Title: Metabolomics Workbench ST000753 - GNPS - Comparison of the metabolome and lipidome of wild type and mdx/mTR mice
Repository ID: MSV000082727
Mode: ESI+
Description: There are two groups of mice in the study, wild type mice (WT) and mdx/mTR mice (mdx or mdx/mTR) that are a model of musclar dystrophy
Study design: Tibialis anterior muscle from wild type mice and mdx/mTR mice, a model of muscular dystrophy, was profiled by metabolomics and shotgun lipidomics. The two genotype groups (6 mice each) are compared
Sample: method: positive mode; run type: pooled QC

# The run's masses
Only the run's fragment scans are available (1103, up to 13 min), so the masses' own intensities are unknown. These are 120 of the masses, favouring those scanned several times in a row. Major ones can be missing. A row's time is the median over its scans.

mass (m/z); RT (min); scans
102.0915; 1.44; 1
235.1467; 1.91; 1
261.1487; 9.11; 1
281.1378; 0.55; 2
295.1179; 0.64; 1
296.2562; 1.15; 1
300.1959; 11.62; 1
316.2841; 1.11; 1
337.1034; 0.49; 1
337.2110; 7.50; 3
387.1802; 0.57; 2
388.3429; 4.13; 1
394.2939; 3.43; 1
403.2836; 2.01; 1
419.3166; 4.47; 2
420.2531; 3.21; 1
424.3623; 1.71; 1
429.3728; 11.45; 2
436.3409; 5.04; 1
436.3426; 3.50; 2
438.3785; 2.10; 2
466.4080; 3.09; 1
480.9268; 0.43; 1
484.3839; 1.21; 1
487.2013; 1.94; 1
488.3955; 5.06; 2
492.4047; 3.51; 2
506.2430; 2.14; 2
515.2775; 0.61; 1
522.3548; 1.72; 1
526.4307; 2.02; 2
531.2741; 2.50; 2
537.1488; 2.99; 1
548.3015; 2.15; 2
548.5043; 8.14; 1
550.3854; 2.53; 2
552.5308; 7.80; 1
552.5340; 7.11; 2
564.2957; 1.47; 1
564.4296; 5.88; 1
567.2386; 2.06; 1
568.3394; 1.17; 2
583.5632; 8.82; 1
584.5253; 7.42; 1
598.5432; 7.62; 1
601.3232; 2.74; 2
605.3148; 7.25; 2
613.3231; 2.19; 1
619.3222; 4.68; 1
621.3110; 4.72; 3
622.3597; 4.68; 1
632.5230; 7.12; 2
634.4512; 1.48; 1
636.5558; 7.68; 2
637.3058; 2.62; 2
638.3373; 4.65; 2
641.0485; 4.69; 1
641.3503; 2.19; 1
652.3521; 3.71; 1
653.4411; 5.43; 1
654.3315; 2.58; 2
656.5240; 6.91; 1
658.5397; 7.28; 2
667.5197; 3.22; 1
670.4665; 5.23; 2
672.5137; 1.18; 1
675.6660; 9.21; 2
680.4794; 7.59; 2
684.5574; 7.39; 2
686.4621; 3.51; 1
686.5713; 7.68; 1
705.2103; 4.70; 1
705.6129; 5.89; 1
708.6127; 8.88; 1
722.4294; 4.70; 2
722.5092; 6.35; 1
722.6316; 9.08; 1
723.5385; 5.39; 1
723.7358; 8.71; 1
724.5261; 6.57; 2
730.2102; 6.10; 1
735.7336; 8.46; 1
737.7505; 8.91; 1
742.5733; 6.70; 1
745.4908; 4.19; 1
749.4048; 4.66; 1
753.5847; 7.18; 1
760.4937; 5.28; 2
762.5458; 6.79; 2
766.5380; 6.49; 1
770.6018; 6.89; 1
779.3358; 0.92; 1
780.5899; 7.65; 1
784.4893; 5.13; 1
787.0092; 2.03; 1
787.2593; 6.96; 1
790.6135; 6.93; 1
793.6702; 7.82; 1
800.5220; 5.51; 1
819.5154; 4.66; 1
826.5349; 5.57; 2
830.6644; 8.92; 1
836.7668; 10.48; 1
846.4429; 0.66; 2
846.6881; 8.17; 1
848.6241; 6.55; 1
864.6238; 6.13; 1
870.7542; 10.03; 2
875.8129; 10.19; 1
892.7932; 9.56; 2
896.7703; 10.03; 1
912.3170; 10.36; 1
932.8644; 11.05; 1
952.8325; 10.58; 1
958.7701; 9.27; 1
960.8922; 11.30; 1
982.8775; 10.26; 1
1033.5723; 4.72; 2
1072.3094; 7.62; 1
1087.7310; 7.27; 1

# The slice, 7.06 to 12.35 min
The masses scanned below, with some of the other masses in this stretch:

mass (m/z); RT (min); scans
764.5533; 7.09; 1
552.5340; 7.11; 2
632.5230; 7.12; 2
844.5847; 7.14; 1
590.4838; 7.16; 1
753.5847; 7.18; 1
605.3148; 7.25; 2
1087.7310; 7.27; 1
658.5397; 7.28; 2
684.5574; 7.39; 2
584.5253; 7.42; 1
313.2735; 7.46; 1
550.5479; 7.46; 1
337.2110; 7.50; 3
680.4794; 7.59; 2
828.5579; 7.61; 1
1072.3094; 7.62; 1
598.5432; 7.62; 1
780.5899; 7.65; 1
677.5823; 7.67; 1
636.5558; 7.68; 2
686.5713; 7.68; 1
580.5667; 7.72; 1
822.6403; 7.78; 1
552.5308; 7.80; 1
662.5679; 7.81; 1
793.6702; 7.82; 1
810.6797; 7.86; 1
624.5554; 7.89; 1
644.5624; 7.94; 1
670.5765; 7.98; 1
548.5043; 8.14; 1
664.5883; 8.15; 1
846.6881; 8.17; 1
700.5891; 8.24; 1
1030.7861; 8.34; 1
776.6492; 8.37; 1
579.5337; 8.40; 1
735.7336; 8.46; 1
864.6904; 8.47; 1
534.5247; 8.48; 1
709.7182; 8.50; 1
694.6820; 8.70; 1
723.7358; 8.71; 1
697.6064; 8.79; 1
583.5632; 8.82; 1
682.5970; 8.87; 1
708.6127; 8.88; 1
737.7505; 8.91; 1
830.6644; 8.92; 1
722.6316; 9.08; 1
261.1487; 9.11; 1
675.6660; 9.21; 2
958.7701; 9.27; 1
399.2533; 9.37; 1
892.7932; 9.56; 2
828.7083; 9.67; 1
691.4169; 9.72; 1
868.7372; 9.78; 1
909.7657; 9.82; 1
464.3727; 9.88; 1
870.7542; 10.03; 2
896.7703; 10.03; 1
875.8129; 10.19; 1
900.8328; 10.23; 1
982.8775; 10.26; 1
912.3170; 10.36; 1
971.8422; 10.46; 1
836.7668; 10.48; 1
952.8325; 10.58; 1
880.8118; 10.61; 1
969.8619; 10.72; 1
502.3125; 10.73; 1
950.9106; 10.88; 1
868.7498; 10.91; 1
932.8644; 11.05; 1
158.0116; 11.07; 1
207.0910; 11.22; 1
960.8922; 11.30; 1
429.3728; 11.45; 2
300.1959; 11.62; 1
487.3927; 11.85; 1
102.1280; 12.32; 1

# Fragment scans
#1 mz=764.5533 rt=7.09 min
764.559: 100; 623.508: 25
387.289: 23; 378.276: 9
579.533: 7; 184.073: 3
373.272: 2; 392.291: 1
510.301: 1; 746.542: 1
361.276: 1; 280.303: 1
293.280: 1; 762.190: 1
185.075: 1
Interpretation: Ion formula C44H79NO7P+; adduct and structure open. Class: Glycerophospholipids.
Annotated peaks: 764.559 = C44H79NO7P+ (precursor); 579.533 = C37H71O4+ loss of C7H8NO3P; 392.291 = C20H43NO4P+; 387.289 = C25H39O3+; 373.272 = C24H37O3+; 184.073 = C5H15NO4P+

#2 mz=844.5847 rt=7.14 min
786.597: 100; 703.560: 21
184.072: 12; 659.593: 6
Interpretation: Best ion formula, uncertain: C49H83NO8P+.

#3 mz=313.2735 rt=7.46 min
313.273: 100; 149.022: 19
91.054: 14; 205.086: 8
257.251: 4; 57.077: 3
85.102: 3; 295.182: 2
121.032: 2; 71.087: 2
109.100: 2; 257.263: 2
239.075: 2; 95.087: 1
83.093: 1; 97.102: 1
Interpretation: Fragments with one fitting formula: 109.100 C8H13+, 91.054 C7H7+. Often a marker: 91.054 (benzyl or tropylium); isomers are possible. No confident formula. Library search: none.

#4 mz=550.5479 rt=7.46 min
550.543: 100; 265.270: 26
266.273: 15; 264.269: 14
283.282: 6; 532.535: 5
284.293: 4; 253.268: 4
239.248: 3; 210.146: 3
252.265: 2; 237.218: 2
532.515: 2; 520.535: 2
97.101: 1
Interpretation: Best ion formula, uncertain: C36H70NO2+. What was isolated is the M+2 isotope of that ion.

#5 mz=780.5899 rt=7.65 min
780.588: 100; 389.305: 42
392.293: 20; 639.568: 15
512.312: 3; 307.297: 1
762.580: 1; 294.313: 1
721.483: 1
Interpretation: A weak lead: PE O-40:5, C45H82NO7P, [M+H]+.
Annotated peaks: 780.588 = C45H83NO7P+ (precursor); 639.568 = C43H75O3+ loss of C2H8NO4P; 512.312 = C27H47NO6P+; 389.305 = C25H41O3+

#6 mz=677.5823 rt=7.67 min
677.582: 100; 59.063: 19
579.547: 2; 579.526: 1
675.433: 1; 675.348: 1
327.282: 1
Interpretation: Best ion formula, uncertain: C41H77N2O5+. Another ion of the same compound would help confirm this.

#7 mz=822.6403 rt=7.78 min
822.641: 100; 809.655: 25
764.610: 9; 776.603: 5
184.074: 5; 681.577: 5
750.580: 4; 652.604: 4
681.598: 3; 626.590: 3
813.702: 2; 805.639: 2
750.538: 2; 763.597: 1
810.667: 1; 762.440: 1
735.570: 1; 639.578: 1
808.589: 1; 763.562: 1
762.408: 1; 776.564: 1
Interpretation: Ion formula C46H89NNaO9+; adduct and structure open. Class: Fatty Acyls. Another ion of the same compound would help confirm this.
Annotated peaks: 822.641 = C46H89NNaO9+ (precursor); 776.603 = C44H83NNaO8+ loss of C2H6O; 750.580 = C42H81NNaO8+ loss of C4H8O; 735.570 = C42H80NaO8+ loss of C4H9NO; 652.604 = C44H78NO2+

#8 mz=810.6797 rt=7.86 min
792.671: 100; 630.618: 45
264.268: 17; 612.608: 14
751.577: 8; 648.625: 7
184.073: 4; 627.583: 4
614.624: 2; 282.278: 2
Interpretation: A weak lead: HexCer 42:2;O2, C48H91NO8, [M+H]+.
Annotated peaks: 792.671 = C48H90NO7+ loss of H2O; 648.625 = C42H82NO3+ loss of C6H10O5; 630.618 = C42H80NO2+ loss of C6H12O6; 612.608 = C42H78NO+ loss of C6H14O7; 264.268 = C18H34N+

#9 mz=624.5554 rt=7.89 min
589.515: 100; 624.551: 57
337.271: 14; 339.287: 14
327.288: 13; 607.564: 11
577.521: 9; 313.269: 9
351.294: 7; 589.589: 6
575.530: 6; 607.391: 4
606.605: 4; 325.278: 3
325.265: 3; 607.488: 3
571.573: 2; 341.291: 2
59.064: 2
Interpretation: C38H74NO5+; most likely C38H70O5 as [M+NH4]+. No structure assigned. Class: Glycerolipids. This scan alone may not settle the call.
Annotated peaks: 624.551 = C38H74NO5+ (precursor); 589.515 = C38H69O4+ loss of H2O + NH3; 577.521 = C37H69O4+ loss of CH5NO; 339.287 = C21H39O3+; 327.288 = C20H39O3+

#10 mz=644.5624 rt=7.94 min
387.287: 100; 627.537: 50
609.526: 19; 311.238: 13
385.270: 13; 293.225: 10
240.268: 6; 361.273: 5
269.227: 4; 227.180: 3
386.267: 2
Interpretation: Best ion formula, uncertain: C41H74NO4+.
Annotated peaks: 609.526 = C41H69O3+ loss of H2O + NH3; 387.287 = C25H39O3+; 361.273 = C23H37O3+; 311.238 = C22H31O+; 293.225 = C22H29+; 240.268 = C16H34N+

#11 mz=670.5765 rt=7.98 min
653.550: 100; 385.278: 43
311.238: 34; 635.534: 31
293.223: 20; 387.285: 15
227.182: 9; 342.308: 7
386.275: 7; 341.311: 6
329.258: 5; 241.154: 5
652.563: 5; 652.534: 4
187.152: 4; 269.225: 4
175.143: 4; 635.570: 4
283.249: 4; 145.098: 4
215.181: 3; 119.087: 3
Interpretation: Best ion formula, uncertain: C43H76NO4+.
Annotated peaks: 653.550 = C43H73O4+ loss of NH3; 652.563 = C43H74NO3+ loss of H2O; 311.238 = C22H31O+; 269.225 = C20H29+

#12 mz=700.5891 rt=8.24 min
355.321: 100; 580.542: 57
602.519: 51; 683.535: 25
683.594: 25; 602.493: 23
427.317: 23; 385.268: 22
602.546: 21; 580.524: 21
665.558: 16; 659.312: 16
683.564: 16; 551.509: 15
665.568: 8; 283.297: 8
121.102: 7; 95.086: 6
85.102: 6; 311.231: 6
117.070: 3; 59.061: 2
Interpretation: Losses from the precursor: NH3 to 683.564. Fragments with one fitting formula: 85.102 C6H13+. No confident formula. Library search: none.

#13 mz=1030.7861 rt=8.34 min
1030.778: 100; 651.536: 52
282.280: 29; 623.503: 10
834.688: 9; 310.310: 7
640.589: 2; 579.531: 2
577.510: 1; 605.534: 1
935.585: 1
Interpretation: Ion formula C61H109NO9P+; adduct and structure open. Class: Glycerophospholipids.
Annotated peaks: 1030.778 = C61H109NO9P+ (precursor); 310.310 = C20H40NO+; 282.280 = C18H36NO+

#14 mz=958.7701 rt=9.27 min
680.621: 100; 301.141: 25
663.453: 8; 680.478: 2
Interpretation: Best ion formula, uncertain: C56H105NNaO9+. Another ion of the same compound would help confirm this.
Annotated peaks: 680.621 = C42H82NO5+

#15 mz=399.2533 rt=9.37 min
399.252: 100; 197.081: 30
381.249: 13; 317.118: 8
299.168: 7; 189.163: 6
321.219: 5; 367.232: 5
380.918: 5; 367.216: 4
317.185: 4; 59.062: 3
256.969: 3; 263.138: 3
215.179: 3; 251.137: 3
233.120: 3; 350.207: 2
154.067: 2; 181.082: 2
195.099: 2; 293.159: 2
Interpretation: Ion formula C25H35O4+; adduct and structure open. This scan alone may not settle the call.

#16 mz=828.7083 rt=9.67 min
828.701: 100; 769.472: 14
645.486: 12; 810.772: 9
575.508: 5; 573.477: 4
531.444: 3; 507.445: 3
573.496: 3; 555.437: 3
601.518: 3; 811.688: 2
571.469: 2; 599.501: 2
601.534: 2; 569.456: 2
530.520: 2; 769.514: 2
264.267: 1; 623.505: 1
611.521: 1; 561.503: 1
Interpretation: Best ion formula, uncertain: C52H94NO6+.

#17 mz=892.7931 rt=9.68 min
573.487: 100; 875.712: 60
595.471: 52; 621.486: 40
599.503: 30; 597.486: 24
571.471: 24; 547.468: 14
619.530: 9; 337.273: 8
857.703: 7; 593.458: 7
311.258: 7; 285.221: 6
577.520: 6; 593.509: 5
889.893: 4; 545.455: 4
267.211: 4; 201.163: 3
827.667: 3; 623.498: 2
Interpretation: Best ion formula, uncertain: C55H106NO7+.

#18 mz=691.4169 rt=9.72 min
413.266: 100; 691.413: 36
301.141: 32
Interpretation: Best ion formula, uncertain: C40H60NaO8+.
Annotated peaks: 691.413 = C40H60NaO8+ (precursor); 301.141 = C16H22NaO4+

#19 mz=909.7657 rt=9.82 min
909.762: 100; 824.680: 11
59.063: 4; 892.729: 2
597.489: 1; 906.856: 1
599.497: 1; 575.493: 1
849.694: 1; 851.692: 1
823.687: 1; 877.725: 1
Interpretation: Best ion formula, uncertain: C57H101N2O6+. Another ion of the same compound would help confirm this.

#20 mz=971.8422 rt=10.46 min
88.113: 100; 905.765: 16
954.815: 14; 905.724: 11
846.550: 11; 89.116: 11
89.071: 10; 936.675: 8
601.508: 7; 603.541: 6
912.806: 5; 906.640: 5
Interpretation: Losses from the precursor: NH3 to 954.815. Fragments with one fitting formula: 89.071 C3H9N2O+. No confident formula. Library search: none.

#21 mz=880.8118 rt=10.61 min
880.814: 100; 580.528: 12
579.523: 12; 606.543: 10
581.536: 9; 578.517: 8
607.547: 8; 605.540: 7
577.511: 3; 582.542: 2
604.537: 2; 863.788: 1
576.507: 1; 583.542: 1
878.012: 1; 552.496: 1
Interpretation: Best ion formula, uncertain: C55H108NO6+. What was isolated is the M+2 isotope of that ion.

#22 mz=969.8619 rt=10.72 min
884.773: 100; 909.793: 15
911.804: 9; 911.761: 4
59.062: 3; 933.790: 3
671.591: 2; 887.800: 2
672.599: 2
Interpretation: Best ion formula, uncertain: C61H113N2O6+. Another ion of the same compound would help confirm this.
Annotated peaks: 911.804 = C59H107O6+ loss of C2H6N2; 909.793 = C59H105O6+ loss of C2H8N2; 884.773 = C56H102NO6+ loss of C5H11N

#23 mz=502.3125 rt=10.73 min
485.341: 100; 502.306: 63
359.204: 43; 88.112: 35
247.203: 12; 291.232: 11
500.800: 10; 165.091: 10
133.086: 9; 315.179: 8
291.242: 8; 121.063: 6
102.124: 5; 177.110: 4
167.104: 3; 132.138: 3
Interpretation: Fragments with one fitting formula: 133.086 C6H13O3+, 88.112 C5H14N+. No confident formula. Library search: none.

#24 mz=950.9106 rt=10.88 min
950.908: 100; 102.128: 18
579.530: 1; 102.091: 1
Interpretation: Best ion formula, uncertain: C60H120NO6+.

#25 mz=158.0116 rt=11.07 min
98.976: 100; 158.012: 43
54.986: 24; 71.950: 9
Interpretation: Likely inorganic or metal-containing ion.

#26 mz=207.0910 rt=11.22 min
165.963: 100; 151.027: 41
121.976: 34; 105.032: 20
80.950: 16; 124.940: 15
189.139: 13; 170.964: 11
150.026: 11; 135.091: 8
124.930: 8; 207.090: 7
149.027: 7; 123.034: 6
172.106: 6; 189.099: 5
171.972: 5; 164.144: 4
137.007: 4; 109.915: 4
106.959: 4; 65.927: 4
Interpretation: Losses from the precursor: C4H8 to 151.027. No confident formula. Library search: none.

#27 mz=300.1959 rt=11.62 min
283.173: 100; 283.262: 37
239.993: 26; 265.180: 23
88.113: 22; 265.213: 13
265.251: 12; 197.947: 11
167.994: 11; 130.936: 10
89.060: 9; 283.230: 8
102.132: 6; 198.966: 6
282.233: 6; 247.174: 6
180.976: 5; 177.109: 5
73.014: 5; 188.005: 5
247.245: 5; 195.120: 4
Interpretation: Fragments with one fitting formula: 89.060 C4H9O2+, 88.113 C5H14N+. No confident formula. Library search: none.

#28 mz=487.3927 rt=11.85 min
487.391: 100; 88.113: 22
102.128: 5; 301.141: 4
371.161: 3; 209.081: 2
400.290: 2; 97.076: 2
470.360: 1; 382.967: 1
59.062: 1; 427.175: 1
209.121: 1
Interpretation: Fragments with one fitting formula: 102.128 C6H16N+, 97.076 C5H9N2+, 88.113 C5H14N+. No confident formula. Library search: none.

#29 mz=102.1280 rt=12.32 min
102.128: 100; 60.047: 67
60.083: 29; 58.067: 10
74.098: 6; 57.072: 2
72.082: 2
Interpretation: Best ion formula, uncertain: C6H16N+.

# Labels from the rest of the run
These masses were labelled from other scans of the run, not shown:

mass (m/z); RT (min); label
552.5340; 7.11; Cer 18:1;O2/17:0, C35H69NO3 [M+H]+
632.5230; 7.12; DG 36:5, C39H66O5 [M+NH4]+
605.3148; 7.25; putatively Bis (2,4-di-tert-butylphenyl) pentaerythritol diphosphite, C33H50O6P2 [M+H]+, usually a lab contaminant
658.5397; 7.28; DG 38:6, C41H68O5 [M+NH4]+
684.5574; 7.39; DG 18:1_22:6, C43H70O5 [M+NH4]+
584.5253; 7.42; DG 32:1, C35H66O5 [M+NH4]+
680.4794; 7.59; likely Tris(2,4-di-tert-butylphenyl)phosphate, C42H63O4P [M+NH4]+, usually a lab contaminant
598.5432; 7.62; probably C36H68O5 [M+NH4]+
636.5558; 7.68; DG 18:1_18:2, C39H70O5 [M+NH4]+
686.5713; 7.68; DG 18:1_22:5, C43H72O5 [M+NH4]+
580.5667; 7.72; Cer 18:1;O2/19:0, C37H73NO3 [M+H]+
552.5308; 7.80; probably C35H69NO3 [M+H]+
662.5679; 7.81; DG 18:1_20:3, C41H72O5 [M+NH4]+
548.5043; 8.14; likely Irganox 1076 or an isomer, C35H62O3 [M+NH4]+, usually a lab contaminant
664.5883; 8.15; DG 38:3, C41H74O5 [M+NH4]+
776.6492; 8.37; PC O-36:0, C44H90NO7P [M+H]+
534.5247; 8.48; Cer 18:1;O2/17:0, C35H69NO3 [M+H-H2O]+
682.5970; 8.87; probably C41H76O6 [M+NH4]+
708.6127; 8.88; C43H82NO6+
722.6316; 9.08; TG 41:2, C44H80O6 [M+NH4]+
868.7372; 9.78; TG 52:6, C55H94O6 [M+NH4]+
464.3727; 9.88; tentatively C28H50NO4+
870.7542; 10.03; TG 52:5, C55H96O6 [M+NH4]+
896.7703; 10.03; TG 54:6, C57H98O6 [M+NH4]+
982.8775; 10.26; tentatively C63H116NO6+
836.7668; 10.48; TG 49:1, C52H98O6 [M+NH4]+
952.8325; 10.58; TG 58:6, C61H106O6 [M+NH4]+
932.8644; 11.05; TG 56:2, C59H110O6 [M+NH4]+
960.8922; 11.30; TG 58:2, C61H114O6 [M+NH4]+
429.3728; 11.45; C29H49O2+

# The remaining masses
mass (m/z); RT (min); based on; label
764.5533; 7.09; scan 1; C44H79NO7P+
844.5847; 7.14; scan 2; tentatively C49H83NO8P+
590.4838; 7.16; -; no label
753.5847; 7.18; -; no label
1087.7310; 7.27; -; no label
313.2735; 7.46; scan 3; no label
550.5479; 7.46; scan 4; perhaps an isotope peak of C36H70NO2+
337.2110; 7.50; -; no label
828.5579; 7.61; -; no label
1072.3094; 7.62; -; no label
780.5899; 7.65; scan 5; tentatively PE O-40:5, C45H82NO7P [M+H]+
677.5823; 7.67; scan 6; tentatively C41H77N2O5+
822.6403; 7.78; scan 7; probably C46H89NNaO9+
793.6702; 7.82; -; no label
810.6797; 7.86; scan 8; tentatively HexCer 42:2;O2, C48H91NO8 [M+H]+
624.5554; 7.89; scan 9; probably C38H70O5 [M+NH4]+
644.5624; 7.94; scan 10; tentatively C41H74NO4+
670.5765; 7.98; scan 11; tentatively C43H76NO4+
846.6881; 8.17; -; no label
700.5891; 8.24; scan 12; no label
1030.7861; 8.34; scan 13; C61H109NO9P+
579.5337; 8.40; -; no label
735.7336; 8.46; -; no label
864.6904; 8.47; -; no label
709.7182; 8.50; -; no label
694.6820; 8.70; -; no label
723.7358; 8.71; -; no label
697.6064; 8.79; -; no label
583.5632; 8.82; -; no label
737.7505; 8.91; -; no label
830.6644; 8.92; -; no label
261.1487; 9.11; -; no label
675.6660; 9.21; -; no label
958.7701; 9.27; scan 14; tentatively C56H105NNaO9+
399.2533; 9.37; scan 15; probably C25H35O4+
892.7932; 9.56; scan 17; tentatively C55H106NO7+
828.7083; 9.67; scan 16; tentatively C52H94NO6+
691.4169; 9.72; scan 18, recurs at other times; tentatively C40H60NaO8+ (perhaps background, or a peak's tail)
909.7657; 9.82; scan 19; tentatively C57H101N2O6+
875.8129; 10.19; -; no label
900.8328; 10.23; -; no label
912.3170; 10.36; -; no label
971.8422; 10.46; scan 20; no label
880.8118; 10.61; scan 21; perhaps an isotope peak of C55H108NO6+
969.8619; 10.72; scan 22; tentatively C61H113N2O6+
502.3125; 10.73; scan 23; no label
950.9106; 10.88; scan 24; tentatively C60H120NO6+
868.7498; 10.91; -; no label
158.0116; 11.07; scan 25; probably an inorganic or metal-containing ion
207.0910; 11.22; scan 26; no label
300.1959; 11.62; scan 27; no label
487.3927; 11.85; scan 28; no label
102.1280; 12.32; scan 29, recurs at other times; tentatively C6H16N+ (perhaps background, or a peak's tail)